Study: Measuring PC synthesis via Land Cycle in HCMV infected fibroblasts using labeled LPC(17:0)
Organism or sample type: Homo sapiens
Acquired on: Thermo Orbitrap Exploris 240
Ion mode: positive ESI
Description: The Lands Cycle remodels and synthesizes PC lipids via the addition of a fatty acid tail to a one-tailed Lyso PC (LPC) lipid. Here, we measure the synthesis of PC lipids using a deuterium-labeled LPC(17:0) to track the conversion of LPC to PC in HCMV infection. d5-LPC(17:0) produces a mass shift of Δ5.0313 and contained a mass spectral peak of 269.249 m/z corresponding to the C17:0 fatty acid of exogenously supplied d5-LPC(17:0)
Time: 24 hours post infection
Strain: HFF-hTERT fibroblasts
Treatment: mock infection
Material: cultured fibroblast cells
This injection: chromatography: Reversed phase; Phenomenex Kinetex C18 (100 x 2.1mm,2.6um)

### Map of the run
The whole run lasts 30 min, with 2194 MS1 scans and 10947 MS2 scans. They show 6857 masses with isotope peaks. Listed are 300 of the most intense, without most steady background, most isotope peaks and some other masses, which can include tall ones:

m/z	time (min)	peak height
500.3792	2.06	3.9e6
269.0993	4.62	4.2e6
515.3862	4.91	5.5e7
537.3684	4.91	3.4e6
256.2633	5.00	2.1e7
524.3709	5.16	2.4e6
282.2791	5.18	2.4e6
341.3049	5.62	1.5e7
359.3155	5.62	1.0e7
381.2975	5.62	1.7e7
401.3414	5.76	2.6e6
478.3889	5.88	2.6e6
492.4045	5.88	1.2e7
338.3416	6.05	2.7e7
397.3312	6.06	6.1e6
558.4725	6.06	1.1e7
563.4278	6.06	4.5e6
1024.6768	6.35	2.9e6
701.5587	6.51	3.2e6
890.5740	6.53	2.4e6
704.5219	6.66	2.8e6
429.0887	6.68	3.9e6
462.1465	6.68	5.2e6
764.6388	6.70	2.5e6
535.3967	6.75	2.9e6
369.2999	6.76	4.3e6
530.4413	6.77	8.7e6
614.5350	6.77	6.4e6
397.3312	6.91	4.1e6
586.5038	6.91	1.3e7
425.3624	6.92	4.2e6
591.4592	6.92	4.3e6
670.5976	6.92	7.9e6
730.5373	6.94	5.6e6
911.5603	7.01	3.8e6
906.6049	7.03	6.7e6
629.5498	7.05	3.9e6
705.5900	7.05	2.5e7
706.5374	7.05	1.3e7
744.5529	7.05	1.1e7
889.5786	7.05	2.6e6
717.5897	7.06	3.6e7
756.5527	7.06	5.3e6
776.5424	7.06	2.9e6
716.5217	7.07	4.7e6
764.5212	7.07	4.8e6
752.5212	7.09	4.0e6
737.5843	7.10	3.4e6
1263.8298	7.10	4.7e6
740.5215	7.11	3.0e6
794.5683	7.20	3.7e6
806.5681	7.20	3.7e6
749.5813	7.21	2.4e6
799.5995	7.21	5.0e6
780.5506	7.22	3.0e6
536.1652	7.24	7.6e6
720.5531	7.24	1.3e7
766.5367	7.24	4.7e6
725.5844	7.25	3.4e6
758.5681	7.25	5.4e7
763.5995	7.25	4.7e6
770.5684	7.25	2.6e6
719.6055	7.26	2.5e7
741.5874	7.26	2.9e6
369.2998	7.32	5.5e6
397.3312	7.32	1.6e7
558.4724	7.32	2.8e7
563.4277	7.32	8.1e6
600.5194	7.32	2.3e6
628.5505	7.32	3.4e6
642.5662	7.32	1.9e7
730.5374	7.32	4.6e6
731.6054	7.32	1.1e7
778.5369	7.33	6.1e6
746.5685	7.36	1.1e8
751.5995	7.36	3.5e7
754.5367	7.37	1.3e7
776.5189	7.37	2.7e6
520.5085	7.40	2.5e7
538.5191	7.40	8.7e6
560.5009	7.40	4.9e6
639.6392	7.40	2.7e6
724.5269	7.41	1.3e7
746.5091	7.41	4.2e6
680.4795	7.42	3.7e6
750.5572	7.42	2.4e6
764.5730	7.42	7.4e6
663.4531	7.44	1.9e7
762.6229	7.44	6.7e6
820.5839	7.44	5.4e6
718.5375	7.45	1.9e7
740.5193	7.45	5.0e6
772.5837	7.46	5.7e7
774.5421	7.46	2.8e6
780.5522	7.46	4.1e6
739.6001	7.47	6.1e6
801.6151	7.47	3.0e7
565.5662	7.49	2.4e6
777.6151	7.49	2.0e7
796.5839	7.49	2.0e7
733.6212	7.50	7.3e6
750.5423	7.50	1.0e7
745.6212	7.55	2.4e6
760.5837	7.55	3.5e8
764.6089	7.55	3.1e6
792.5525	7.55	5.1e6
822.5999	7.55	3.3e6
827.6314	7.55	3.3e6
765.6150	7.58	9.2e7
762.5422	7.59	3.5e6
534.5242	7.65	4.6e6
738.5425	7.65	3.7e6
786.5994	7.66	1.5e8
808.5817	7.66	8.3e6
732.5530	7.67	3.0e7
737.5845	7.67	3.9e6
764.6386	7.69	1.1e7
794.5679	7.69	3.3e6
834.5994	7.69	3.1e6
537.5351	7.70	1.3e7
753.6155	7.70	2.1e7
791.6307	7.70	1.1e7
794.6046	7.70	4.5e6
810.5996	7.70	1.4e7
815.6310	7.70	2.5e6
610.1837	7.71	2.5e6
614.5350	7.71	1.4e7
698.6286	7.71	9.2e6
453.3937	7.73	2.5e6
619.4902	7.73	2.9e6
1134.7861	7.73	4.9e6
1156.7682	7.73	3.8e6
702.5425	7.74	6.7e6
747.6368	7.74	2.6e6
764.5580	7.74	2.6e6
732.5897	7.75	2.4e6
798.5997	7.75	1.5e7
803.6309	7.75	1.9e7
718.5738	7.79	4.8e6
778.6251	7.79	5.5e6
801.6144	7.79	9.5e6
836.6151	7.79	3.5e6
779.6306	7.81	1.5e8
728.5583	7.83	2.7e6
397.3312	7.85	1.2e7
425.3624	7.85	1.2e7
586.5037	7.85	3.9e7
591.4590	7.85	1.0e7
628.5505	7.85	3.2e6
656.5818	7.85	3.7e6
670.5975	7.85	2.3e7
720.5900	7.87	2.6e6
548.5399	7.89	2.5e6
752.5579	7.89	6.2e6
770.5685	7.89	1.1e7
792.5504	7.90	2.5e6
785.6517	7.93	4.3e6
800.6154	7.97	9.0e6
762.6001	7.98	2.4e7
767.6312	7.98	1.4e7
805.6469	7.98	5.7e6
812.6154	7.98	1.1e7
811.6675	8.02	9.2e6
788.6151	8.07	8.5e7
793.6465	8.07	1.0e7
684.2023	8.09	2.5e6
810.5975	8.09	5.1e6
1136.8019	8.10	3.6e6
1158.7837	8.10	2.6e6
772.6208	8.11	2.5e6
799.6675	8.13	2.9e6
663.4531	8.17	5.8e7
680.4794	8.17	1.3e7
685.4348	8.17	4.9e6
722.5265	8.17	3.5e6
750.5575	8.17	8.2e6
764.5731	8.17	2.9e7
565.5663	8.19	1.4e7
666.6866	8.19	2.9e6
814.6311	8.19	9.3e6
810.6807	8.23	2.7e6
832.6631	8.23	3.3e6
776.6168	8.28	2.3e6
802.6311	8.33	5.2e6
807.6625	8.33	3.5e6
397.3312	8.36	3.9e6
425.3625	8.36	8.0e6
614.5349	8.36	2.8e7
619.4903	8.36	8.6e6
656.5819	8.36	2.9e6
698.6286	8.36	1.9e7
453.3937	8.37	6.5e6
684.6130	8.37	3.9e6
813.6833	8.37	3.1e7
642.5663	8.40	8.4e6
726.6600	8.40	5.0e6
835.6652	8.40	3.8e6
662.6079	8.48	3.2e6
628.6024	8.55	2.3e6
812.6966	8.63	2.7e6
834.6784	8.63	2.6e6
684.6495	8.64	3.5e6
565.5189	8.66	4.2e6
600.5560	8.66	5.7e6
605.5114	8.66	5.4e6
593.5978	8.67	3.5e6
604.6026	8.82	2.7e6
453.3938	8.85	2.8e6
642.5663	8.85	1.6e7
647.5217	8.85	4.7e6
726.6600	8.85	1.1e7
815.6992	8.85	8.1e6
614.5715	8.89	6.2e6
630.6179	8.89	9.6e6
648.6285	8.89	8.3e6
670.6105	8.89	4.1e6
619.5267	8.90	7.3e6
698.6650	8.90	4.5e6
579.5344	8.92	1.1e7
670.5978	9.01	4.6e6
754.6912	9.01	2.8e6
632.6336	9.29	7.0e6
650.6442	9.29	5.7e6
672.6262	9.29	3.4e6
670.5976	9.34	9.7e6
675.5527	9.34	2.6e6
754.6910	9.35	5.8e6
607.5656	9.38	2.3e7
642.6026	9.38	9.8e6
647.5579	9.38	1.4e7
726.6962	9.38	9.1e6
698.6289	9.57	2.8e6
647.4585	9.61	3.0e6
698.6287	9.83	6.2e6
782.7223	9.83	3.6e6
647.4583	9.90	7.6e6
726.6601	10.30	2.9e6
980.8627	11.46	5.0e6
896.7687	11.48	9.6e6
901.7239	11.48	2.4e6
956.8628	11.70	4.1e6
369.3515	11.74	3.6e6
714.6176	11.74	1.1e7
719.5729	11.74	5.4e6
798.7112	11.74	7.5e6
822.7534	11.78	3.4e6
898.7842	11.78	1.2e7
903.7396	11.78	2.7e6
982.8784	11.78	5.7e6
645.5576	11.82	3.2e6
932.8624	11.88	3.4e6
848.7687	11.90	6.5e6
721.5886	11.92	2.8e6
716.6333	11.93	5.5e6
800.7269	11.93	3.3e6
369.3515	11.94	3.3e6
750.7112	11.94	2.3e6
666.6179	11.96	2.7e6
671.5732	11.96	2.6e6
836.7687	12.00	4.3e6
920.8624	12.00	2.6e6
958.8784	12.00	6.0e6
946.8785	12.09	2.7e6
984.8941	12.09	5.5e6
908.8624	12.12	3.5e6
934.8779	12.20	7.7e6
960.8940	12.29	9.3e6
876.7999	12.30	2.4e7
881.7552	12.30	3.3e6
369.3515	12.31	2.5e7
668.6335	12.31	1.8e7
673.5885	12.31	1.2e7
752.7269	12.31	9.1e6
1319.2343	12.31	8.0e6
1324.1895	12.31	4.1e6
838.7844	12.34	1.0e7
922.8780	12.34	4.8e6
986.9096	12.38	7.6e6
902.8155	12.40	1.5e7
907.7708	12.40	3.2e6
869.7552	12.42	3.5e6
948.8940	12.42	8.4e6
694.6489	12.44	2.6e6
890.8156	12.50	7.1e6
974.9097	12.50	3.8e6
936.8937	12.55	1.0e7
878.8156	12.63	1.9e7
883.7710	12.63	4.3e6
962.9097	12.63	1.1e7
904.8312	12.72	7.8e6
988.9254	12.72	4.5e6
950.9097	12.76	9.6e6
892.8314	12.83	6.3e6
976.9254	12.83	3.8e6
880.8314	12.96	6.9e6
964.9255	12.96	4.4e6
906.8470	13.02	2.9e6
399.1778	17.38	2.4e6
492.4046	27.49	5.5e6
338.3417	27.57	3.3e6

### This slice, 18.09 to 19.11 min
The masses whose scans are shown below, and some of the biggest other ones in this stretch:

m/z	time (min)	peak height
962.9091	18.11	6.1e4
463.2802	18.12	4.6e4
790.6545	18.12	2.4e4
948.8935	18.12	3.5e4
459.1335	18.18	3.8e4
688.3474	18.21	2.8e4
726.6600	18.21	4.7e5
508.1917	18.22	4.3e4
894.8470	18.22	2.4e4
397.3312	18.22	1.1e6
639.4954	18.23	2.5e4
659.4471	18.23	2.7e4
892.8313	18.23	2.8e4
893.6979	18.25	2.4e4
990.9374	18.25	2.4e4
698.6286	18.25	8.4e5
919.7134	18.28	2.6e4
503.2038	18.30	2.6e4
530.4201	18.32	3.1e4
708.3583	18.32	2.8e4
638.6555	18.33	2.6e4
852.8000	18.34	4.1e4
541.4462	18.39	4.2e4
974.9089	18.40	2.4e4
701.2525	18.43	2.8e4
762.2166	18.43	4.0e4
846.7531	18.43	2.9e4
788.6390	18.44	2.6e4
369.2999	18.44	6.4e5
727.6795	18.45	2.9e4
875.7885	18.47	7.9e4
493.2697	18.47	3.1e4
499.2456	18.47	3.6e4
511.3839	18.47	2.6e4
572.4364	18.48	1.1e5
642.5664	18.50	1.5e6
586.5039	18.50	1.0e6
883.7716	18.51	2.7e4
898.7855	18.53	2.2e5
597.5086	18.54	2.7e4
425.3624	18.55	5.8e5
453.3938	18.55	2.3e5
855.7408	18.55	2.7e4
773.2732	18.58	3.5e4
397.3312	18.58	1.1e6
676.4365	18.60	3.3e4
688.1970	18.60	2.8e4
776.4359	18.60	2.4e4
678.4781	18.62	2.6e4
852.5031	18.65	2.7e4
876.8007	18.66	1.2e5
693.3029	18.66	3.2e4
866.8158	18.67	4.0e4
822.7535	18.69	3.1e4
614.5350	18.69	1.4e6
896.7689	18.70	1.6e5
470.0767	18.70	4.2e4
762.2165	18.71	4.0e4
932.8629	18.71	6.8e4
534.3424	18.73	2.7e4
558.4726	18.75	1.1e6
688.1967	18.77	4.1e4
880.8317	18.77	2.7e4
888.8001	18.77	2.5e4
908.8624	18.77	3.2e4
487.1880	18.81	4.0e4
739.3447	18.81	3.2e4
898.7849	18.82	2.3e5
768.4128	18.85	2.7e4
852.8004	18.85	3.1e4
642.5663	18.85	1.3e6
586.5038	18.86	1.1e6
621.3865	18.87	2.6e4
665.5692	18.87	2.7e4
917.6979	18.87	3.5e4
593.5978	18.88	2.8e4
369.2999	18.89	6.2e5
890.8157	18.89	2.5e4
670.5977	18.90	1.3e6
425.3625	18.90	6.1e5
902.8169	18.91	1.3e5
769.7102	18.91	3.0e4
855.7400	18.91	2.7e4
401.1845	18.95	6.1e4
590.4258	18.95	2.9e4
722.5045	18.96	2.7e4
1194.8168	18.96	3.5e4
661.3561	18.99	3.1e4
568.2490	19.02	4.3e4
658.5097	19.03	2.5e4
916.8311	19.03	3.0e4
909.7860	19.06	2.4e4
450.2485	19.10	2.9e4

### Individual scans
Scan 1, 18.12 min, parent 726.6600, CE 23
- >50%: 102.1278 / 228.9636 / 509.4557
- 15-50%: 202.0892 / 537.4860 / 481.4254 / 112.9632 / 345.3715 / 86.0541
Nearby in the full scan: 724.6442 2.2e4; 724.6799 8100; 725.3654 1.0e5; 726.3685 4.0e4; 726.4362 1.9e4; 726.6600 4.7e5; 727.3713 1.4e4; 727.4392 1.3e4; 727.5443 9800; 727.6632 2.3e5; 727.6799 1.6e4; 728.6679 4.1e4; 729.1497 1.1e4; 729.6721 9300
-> Ion formula C44H88NO6+; adduct and structure open. Likely class: Glycerolipids.
Peaks: 481.4254 = C30H57O4+; 509.4557 = C32H61O4+; 537.4860 = C34H65O4+

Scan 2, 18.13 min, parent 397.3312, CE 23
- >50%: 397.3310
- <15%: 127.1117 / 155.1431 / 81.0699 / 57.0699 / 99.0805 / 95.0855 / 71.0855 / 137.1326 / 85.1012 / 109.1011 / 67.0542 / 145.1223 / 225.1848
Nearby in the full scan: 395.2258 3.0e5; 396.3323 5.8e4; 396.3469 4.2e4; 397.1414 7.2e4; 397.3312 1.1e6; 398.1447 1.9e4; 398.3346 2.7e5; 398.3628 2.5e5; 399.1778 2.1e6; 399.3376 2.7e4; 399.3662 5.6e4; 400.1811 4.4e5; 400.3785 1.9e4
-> Ion formula C24H45O4+; adduct and structure open. Likely class: Fatty Acyls.
Peaks: 57.0699 = C4H9+; 67.0542 = C5H7+; 71.0855 = C5H11+; 81.0699 = C6H9+; 85.1012 = C6H13+; 95.0855 = C7H11+; 99.0805 = C6H11O+; 109.1011 = C8H13+; 127.1117 = C8H15O+; 137.1326 = C10H17+; 145.1223 = C8H17O2+; 155.1431 = C10H19O+; 225.1848 = C14H25O2+; 397.3310 = precursor

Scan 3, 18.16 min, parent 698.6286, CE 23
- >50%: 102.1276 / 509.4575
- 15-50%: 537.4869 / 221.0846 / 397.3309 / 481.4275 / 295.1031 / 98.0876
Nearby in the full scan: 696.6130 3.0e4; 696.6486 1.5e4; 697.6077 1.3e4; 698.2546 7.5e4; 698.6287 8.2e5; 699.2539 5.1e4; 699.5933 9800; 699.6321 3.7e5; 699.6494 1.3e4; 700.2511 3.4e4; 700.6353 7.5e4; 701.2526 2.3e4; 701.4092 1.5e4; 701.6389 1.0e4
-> Ion formula C42H84NO6+; adduct and structure open. Likely class: Glycerolipids.
Peaks: 397.3309 = C24H45O4+; 509.4575 = C32H61O4+; 537.4869 = C34H65O4+

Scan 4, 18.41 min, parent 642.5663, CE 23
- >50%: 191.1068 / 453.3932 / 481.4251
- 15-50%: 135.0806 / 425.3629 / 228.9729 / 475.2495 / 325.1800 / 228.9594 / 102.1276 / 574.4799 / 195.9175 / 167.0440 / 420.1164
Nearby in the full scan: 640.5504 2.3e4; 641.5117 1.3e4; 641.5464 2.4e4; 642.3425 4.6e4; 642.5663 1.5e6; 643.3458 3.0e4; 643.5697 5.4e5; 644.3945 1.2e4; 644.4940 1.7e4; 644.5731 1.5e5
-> Ion formula C38H76NO6+; adduct and structure open. Likely class: Glycerolipids.
Peaks: 135.0806 = C9H11O+; 191.1068 = C12H15O2+; 425.3629 = C26H49O4+; 453.3932 = C28H53O4+; 481.4251 = C30H57O4+

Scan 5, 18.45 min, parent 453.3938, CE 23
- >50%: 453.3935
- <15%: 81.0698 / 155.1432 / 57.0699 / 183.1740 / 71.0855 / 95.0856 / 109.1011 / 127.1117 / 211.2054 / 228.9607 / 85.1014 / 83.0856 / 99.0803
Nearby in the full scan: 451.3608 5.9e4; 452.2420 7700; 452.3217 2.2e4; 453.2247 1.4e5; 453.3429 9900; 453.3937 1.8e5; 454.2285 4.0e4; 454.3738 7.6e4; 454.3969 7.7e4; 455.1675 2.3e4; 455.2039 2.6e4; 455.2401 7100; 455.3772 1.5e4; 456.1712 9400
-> Ion formula C28H53O4+; adduct and structure open. Possibly formed in the source.
Peaks: 57.0699 = C4H9+; 71.0855 = C5H11+; 81.0698 = C6H9+; 83.0856 = C6H11+; 85.1014 = C6H13+; 95.0856 = C7H11+; 99.0803 = C6H11O+; 109.1011 = C8H13+; 127.1117 = C8H15O+; 155.1432 = C10H19O+; 183.1740 = C12H23O+; 211.2054 = C14H27O+; 453.3935 = precursor

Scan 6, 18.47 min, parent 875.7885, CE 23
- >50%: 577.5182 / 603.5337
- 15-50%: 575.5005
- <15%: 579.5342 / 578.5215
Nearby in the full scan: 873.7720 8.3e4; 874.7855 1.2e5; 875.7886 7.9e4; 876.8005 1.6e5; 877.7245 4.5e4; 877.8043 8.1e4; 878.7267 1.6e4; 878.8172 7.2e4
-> Tentative composition C55H104NO6+.

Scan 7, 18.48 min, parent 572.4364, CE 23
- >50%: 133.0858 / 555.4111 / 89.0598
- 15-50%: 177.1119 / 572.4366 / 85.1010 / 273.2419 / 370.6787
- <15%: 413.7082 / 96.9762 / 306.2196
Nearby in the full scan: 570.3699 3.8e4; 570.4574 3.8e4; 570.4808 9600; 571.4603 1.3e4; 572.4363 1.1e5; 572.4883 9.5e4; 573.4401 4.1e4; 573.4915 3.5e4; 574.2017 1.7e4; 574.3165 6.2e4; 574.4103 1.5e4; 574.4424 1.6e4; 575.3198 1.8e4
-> C28H62NO10+; most likely C28H58O10 as [M+NH4]+. No structure assigned. Likely class: Organooxygen compounds.
Peaks: 85.1010 = C6H13+; 89.0598 = C4H9O2+; 133.0858 = C6H13O3+; 177.1119 = C8H17O4+; 273.2419 = C16H33O3+; 306.2196 = C19H30O3+•; 555.4111 = C28H59O10+ loss of NH3; 572.4366 = precursor
Possible structures for C28H58O10 [M+NH4]+ (probability): CCCCCCCCCCOCCOCCOCCOCCOCCOCCOCCOCCOCCO 0.28; CC(C)CCCCCCCOCCOCCOCCOCCOCCOCCOCCOCCOCCO 0.05; something else 0.67

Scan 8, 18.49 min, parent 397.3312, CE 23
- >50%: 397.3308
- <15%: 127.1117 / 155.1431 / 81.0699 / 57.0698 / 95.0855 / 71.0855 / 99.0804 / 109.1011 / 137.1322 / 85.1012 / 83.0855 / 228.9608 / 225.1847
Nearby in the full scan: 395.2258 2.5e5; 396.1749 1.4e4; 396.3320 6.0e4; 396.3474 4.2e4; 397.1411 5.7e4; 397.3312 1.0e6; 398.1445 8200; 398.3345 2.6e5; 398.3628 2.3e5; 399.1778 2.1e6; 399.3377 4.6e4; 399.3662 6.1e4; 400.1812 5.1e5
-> Ion formula C24H45O4+; adduct and structure open. Likely class: Fatty Acyls. Possibly formed in the source.
Peaks: 57.0698 = C4H9+; 71.0855 = C5H11+; 81.0699 = C6H9+; 83.0855 = C6H11+; 85.1012 = C6H13+; 95.0855 = C7H11+; 99.0804 = C6H11O+; 109.1011 = C8H13+; 127.1117 = C8H15O+; 137.1322 = C10H17+; 155.1431 = C10H19O+; 225.1847 = C14H25O2+; 397.3308 = precursor

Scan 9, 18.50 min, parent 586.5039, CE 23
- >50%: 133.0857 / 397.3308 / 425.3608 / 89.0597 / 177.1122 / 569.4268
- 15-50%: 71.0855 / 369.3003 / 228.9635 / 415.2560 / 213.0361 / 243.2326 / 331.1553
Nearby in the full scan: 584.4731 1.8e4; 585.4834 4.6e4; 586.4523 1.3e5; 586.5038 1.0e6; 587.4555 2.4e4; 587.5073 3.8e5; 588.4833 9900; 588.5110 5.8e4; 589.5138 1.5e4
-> Tentative composition C34H68NO6+.
Peaks: 71.0855 = C5H11+; 243.2326 = C15H31O2+; 369.3003 = C22H41O4+; 397.3308 = C24H45O4+

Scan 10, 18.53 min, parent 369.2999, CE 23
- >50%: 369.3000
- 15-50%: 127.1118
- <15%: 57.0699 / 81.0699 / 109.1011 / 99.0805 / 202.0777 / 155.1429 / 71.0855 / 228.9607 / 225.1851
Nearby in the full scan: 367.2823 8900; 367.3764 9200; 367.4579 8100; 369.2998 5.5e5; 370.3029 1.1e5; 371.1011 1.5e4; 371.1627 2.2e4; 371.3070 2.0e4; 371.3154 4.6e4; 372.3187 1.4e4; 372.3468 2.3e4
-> Ion formula C22H41O4+; adduct and structure open. Likely class: Fatty Acyls. Possibly formed in the source.
Peaks: 57.0699 = C4H9+; 71.0855 = C5H11+; 81.0699 = C6H9+; 99.0805 = C6H11O+; 109.1011 = C8H13+; 127.1118 = C8H15O+; 155.1429 = C10H19O+; 225.1851 = C14H25O2+; 369.3000 = precursor

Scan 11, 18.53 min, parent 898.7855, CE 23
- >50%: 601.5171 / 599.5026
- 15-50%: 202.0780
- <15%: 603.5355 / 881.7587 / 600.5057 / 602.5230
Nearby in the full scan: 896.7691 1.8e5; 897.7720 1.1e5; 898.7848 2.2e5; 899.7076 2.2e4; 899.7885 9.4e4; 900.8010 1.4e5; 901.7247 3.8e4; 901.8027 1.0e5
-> [M+NH4]+ of TG 54:5, C57H100O6 (rule-based lipid annotation).
Peaks: 202.0780 = C16H10+•; 599.5026 = C39H67O4+; 601.5171 = C39H69O4+; 603.5355 = C39H71O4+; 881.7587 = C57H101O6+ loss of NH3

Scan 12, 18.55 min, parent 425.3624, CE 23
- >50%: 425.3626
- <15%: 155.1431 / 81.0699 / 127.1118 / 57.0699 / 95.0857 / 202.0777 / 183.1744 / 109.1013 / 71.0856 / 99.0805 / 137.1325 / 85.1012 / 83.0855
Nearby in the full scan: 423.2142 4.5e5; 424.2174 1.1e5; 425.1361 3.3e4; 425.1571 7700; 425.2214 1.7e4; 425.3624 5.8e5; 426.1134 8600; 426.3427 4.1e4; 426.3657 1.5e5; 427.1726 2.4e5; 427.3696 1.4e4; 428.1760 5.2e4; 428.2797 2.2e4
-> Ion formula C26H49O4+; adduct and structure open. Possibly formed in the source.
Peaks: 57.0699 = C4H9+; 71.0856 = C5H11+; 81.0699 = C6H9+; 83.0855 = C6H11+; 85.1012 = C6H13+; 95.0857 = C7H11+; 99.0805 = C6H11O+; 109.1013 = C8H13+; 127.1118 = C8H15O+; 137.1325 = C10H17+; 155.1431 = C10H19O+; 183.1744 = C12H23O+; 425.3626 = precursor

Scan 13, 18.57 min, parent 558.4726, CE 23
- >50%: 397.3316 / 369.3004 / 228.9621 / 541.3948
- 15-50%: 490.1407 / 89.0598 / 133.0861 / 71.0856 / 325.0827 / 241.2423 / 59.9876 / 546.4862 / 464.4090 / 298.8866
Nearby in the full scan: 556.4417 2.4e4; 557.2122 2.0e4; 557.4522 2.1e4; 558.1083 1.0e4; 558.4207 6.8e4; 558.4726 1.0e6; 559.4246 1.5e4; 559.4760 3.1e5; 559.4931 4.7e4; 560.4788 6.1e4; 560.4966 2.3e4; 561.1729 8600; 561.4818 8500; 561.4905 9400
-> Ion formula C32H64NO6+; adduct and structure open. Likely class: Glycerolipids.
Peaks: 71.0856 = C5H11+; 369.3004 = C22H41O4+; 397.3316 = C24H45O4+; 464.4090 = C29H54NO3+

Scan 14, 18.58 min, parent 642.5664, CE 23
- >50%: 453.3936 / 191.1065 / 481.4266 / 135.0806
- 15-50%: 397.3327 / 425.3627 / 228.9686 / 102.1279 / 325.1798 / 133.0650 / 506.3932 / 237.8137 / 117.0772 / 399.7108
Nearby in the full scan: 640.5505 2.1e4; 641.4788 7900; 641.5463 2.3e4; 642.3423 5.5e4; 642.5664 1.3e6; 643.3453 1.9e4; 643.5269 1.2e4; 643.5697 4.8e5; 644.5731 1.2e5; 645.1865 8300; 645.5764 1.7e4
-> Ion formula C38H76NO6+; adduct and structure open. Likely class: Glycerolipids.
Peaks: 133.0650 = C9H9O+; 135.0806 = C9H11O+; 191.1065 = C12H15O2+; 425.3627 = C26H49O4+; 453.3936 = C28H53O4+

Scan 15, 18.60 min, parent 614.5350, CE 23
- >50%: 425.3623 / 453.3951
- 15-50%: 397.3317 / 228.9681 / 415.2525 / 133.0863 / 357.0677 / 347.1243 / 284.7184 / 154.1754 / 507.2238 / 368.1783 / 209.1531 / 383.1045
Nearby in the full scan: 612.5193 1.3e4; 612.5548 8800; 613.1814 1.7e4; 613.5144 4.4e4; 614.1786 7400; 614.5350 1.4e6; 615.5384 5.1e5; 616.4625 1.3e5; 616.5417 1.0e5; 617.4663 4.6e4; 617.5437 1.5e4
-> Tentative composition C36H72NO6+.
Peaks: 209.1531 = C13H21O2+; 397.3317 = C24H45O4+; 425.3623 = C26H49O4+; 453.3951 = C28H53O4+

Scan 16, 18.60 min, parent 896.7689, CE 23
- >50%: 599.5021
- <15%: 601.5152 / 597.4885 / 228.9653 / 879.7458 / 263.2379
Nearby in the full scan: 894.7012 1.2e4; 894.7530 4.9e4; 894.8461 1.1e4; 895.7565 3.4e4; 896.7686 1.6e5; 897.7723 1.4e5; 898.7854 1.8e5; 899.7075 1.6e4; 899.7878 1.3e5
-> Lipid: TG 54:6 (C57H98O6, [M+NH4]+).
Peaks: 597.4885 = C39H65O4+; 599.5021 = C39H67O4+; 879.7458 = C57H99O6+ loss of NH3

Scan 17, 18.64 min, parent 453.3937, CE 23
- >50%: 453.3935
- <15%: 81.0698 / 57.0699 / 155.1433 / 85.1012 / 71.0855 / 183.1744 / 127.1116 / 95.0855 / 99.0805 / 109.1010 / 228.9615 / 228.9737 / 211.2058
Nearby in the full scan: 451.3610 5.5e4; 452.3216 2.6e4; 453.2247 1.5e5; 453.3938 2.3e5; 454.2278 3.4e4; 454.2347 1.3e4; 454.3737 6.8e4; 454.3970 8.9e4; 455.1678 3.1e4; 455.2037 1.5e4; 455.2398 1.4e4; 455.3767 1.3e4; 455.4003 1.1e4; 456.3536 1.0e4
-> Ion formula C28H53O4+; adduct and structure open. Possibly formed in the source.
Peaks: 57.0699 = C4H9+; 71.0855 = C5H11+; 81.0698 = C6H9+; 85.1012 = C6H13+; 95.0855 = C7H11+; 99.0805 = C6H11O+; 109.1010 = C8H13+; 127.1116 = C8H15O+; 155.1433 = C10H19O+; 183.1744 = C12H23O+; 211.2058 = C14H27O+; 453.3935 = precursor

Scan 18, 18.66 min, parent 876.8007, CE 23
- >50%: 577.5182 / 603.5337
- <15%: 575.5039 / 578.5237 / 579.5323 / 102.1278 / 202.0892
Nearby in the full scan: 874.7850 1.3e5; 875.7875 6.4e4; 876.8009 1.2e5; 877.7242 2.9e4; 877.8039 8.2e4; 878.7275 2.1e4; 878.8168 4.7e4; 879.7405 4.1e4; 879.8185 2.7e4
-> triacylglycerol; TG 52:2; C55H102O6; [M+NH4]+.
Peaks: 102.1278 = C6H16N+; 575.5039 = C37H67O4+; 577.5182 = C37H69O4+; 603.5337 = C39H71O4+

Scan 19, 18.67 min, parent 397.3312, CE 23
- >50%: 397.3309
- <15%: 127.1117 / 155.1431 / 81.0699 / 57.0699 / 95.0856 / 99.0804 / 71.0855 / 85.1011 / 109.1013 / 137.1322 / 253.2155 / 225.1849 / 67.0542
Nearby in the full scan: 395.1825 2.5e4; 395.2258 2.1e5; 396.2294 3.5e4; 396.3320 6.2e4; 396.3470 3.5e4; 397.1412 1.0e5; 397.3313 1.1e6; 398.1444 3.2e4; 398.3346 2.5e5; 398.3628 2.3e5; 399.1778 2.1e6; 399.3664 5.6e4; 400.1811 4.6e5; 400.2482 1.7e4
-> Ion formula C24H45O4+; adduct and structure open. Likely class: Fatty Acyls. Possibly formed in the source.
Peaks: 57.0699 = C4H9+; 67.0542 = C5H7+; 71.0855 = C5H11+; 81.0699 = C6H9+; 85.1011 = C6H13+; 95.0856 = C7H11+; 99.0804 = C6H11O+; 109.1013 = C8H13+; 127.1117 = C8H15O+; 137.1322 = C10H17+; 155.1431 = C10H19O+; 225.1849 = C14H25O2+; 253.2155 = C16H29O2+; 397.3309 = precursor

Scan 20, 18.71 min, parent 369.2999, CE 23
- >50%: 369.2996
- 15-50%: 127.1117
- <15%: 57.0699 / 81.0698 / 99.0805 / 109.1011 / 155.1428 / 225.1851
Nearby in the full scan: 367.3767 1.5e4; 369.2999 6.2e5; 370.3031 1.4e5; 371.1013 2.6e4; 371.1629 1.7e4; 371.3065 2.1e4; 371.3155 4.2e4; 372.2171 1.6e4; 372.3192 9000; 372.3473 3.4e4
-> Ion formula C22H41O4+; adduct and structure open. Likely class: Fatty Acyls.
Peaks: 57.0699 = C4H9+; 81.0698 = C6H9+; 99.0805 = C6H11O+; 109.1011 = C8H13+; 127.1117 = C8H15O+; 155.1428 = C10H19O+; 225.1851 = C14H25O2+; 369.2996 = precursor

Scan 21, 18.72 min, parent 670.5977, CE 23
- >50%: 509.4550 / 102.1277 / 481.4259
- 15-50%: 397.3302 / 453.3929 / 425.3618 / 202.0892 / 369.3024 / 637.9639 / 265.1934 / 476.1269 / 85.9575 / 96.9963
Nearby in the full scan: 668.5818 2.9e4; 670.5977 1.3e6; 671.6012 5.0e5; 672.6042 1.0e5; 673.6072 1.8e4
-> Ion formula C40H80NO6+; adduct and structure open. Likely class: Glycerolipids.
Peaks: 397.3302 = C24H45O4+; 425.3618 = C26H49O4+; 453.3929 = C28H53O4+; 481.4259 = C30H57O4+; 509.4550 = C32H61O4+

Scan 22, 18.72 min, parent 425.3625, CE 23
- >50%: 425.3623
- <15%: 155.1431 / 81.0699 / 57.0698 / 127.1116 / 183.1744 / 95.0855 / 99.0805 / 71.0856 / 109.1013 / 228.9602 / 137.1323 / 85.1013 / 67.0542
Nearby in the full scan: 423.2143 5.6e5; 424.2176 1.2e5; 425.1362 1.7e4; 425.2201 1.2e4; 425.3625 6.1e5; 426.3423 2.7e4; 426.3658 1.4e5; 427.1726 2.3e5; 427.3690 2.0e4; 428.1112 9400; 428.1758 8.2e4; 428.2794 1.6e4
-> Ion formula C26H49O4+; adduct and structure open. Possibly formed in the source.
Peaks: 57.0698 = C4H9+; 67.0542 = C5H7+; 71.0856 = C5H11+; 81.0699 = C6H9+; 85.1013 = C6H13+; 95.0855 = C7H11+; 99.0805 = C6H11O+; 109.1013 = C8H13+; 127.1116 = C8H15O+; 137.1323 = C10H17+; 155.1431 = C10H19O+; 183.1744 = C12H23O+; 425.3623 = precursor

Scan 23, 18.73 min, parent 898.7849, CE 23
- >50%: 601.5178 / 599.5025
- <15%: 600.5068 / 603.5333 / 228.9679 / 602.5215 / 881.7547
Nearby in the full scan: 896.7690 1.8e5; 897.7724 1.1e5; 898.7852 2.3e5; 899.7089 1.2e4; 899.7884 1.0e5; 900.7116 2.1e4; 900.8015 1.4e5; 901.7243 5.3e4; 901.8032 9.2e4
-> triacylglycerol; TG 54:5; C57H100O6; [M+NH4]+.
Peaks: 599.5025 = C39H67O4+; 601.5178 = C39H69O4+; 603.5333 = C39H71O4+

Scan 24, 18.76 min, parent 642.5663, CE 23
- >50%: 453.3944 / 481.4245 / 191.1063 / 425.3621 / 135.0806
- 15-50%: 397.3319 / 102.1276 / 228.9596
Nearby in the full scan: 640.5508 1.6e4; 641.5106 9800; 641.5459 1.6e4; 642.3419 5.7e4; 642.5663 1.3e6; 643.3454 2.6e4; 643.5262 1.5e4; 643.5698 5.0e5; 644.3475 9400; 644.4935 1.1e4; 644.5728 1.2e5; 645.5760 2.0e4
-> Ion formula C38H76NO6+; adduct and structure open. Likely class: Glycerolipids.
Peaks: 135.0806 = C9H11O+; 191.1063 = C12H15O2+; 397.3319 = C24H45O4+; 425.3621 = C26H49O4+; 453.3944 = C28H53O4+; 481.4245 = C30H57O4+

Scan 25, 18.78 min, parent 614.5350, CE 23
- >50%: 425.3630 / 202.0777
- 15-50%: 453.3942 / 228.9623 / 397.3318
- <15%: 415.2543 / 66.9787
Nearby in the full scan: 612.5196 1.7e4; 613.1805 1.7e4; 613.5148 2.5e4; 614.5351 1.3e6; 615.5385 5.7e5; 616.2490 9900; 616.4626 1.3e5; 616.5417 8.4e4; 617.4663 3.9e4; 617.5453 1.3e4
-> C36H72NO6+; most likely C36H68O6 as [M+NH4]+. No structure assigned. Likely class: Glycerolipids.
Peaks: 397.3318 = C24H45O4+; 425.3630 = C26H49O4+; 453.3942 = C28H53O4+

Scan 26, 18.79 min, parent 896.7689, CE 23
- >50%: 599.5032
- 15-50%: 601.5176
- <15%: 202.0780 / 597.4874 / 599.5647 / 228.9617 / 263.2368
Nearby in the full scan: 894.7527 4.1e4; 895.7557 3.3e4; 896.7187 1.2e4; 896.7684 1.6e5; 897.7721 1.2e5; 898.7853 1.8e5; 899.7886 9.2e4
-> triacylglycerol; TG 54:6; C57H98O6; [M+NH4]+.
Peaks: 202.0780 = C16H10+•; 263.2368 = C18H31O+; 597.4874 = C39H65O4+; 599.5032 = C39H67O4+; 601.5176 = C39H69O4+

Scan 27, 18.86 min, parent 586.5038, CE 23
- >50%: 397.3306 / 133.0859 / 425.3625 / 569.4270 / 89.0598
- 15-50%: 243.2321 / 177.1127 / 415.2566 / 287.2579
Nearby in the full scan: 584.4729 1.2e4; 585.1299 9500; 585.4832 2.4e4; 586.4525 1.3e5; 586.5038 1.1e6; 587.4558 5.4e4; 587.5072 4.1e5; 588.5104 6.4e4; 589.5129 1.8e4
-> Tentative composition C34H68NO6+.
Peaks: 243.2321 = C15H31O2+; 287.2579 = C17H35O3+; 397.3306 = C24H45O4+; 425.3625 = C26H49O4+

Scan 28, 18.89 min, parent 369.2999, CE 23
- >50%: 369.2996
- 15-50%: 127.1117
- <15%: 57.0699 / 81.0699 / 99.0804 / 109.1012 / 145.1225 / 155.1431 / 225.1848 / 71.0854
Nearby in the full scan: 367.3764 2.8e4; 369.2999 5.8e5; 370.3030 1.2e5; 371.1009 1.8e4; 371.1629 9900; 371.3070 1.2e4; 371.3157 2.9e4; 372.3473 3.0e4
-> Ion formula C22H41O4+; adduct and structure open. Likely class: Fatty Acyls. Possibly formed in the source.
Peaks: 57.0699 = C4H9+; 71.0854 = C5H11+; 81.0699 = C6H9+; 99.0804 = C6H11O+; 109.1012 = C8H13+; 127.1117 = C8H15O+; 145.1225 = C8H17O2+; 155.1431 = C10H19O+; 225.1848 = C14H25O2+; 369.2996 = precursor

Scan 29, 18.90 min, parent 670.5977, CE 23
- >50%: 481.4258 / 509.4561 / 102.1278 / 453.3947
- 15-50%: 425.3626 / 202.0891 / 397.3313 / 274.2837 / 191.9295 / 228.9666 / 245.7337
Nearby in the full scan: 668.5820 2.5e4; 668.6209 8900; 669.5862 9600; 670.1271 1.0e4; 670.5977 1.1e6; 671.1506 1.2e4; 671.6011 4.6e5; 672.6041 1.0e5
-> Ion formula C40H80NO6+; adduct and structure open. Likely class: Glycerolipids.
Peaks: 397.3313 = C24H45O4+; 425.3626 = C26H49O4+; 453.3947 = C28H53O4+; 481.4258 = C30H57O4+; 509.4561 = C32H61O4+

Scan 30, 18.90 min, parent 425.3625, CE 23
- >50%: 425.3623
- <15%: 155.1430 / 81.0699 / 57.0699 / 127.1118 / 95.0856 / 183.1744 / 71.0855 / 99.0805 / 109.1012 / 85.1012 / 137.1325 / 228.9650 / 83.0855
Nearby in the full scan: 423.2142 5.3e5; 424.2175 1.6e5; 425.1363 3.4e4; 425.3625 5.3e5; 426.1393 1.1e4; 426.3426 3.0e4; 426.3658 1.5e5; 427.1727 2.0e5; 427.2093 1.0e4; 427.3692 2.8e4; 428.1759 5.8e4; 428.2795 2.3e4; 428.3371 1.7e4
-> Ion formula C26H49O4+; adduct and structure open. Possibly formed in the source.
Peaks: 57.0699 = C4H9+; 71.0855 = C5H11+; 81.0699 = C6H9+; 83.0855 = C6H11+; 85.1012 = C6H13+; 95.0856 = C7H11+; 99.0805 = C6H11O+; 109.1012 = C8H13+; 127.1118 = C8H15O+; 137.1325 = C10H17+; 155.1430 = C10H19O+; 183.1744 = C12H23O+; 425.3623 = precursor

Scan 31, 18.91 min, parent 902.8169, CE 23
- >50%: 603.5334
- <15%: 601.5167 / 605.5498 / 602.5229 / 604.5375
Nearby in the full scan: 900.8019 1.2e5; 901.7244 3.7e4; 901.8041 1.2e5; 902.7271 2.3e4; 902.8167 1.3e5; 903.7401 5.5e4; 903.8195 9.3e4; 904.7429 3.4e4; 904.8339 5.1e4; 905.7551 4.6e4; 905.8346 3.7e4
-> triacylglycerol; TG 54:3; C57H104O6; [M+NH4]+.
Peaks: 603.5334 = C39H71O4+; 605.5498 = C39H73O4+

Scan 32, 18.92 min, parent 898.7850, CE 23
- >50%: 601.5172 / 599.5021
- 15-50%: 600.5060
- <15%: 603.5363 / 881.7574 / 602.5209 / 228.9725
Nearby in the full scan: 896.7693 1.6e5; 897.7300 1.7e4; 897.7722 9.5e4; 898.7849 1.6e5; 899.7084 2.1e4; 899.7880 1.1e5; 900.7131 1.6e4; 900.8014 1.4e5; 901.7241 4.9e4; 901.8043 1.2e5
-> Lipid: TG 54:5 (C57H100O6, [M+NH4]+).
Peaks: 599.5021 = C39H67O4+; 601.5172 = C39H69O4+; 603.5363 = C39H71O4+; 881.7574 = C57H101O6+ loss of NH3

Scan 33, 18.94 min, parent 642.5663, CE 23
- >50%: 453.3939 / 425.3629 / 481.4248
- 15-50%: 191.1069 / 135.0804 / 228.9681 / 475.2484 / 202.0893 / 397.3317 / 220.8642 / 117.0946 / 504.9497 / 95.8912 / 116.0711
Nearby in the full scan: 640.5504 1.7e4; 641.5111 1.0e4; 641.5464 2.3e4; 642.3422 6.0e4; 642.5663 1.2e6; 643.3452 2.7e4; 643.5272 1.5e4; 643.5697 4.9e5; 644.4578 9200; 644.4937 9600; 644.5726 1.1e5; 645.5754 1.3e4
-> Tentative composition C38H76NO6+.
Peaks: 135.0804 = C9H11O+; 191.1069 = C12H15O2+; 397.3317 = C24H45O4+; 425.3629 = C26H49O4+; 453.3939 = C28H53O4+; 481.4248 = C30H57O4+

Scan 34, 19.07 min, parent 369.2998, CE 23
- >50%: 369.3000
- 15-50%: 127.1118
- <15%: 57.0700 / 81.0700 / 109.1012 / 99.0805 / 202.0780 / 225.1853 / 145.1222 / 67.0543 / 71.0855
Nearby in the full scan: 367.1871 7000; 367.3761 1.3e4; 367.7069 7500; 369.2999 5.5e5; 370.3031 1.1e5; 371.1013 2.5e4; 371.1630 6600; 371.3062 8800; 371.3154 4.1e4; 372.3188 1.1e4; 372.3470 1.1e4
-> Ion formula C22H41O4+; adduct and structure open. Likely class: Fatty Acyls. Possibly formed in the source.
Peaks: 57.0700 = C4H9+; 67.0543 = C5H7+; 71.0855 = C5H11+; 81.0700 = C6H9+; 99.0805 = C6H11O+; 109.1012 = C8H13+; 127.1118 = C8H15O+; 145.1222 = C8H17O2+; 225.1853 = C14H25O2+; 369.3000 = precursor

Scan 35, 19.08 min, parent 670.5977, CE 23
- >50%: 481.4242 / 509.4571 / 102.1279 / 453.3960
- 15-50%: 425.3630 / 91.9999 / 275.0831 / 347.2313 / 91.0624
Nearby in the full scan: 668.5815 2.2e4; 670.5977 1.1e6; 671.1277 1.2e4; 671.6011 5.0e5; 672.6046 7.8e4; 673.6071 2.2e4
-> Ion formula C40H80NO6+; adduct and structure open. Likely class: Glycerolipids.
Peaks: 425.3630 = C26H49O4+; 481.4242 = C30H57O4+; 509.4571 = C32H61O4+

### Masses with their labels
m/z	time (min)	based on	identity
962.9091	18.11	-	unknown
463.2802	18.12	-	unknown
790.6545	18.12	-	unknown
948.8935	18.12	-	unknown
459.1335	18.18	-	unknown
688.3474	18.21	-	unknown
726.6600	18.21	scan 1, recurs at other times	C44H88NO6+ (perhaps background, or a peak's tail)
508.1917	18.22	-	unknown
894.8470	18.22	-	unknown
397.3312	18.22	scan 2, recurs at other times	C24H45O4+ (perhaps background, or a peak's tail)
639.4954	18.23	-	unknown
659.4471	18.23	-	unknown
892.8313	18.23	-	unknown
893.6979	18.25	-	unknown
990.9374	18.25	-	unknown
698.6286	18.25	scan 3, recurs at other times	C42H84NO6+ (perhaps background, or a peak's tail)
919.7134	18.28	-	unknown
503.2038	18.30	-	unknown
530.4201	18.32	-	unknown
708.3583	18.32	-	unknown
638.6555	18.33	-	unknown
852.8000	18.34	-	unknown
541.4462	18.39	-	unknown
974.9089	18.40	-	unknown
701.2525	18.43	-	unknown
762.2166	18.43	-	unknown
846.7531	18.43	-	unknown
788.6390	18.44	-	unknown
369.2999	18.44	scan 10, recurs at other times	C22H41O4+ (perhaps background, or a peak's tail)
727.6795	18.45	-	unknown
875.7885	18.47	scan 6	perhaps an isotope peak of C55H104NO6+
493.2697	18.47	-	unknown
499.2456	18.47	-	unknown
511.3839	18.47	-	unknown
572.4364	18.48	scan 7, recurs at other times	probably C28H58O10 [M+NH4]+ (perhaps background, or a peak's tail)
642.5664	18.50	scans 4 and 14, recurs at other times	C38H76NO6+ (perhaps background, or a peak's tail)
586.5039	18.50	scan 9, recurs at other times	tentatively C34H68NO6+ (perhaps background, or a peak's tail)
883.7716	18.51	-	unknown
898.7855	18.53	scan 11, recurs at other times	TG 54:5, C57H100O6 [M+NH4]+ (perhaps background, or a peak's tail)
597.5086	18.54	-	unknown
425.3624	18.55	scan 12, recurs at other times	C26H49O4+ (perhaps background, or a peak's tail)
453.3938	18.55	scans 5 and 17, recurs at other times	C28H53O4+ (perhaps background, or a peak's tail)
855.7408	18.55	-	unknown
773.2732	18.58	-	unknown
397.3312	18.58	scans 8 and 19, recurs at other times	C24H45O4+ (perhaps background, or a peak's tail)
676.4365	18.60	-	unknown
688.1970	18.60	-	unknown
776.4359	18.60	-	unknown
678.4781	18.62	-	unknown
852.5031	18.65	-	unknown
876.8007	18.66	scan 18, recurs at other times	TG 52:2, C55H102O6 [M+NH4]+ (perhaps background, or a peak's tail)
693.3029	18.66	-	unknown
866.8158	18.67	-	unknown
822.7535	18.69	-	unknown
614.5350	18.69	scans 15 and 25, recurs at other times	probably C36H68O6 [M+NH4]+ (perhaps background, or a peak's tail)
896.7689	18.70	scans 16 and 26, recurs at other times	TG 54:6, C57H98O6 [M+NH4]+ (perhaps background, or a peak's tail)
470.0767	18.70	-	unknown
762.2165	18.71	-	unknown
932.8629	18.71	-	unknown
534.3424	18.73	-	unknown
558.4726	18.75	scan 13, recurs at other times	C32H64NO6+ (perhaps background, or a peak's tail)
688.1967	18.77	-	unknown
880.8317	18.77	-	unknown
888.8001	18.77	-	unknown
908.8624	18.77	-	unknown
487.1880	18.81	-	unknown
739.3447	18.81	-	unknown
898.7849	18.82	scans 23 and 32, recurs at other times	TG 54:5, C57H100O6 [M+NH4]+ (perhaps background, or a peak's tail)
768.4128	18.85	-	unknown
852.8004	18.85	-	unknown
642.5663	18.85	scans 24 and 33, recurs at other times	C38H76NO6+ (perhaps background, or a peak's tail)
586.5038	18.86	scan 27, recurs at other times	tentatively C34H68NO6+ (perhaps background, or a peak's tail)
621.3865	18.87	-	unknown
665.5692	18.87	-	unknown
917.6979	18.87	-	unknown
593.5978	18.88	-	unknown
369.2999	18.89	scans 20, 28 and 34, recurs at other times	C22H41O4+ (perhaps background, or a peak's tail)
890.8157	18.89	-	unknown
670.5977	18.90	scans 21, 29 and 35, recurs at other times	C40H80NO6+ (perhaps background, or a peak's tail)
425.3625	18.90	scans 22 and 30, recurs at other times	C26H49O4+ (perhaps background, or a peak's tail)
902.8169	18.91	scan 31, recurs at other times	TG 54:3, C57H104O6 [M+NH4]+ (perhaps background, or a peak's tail)
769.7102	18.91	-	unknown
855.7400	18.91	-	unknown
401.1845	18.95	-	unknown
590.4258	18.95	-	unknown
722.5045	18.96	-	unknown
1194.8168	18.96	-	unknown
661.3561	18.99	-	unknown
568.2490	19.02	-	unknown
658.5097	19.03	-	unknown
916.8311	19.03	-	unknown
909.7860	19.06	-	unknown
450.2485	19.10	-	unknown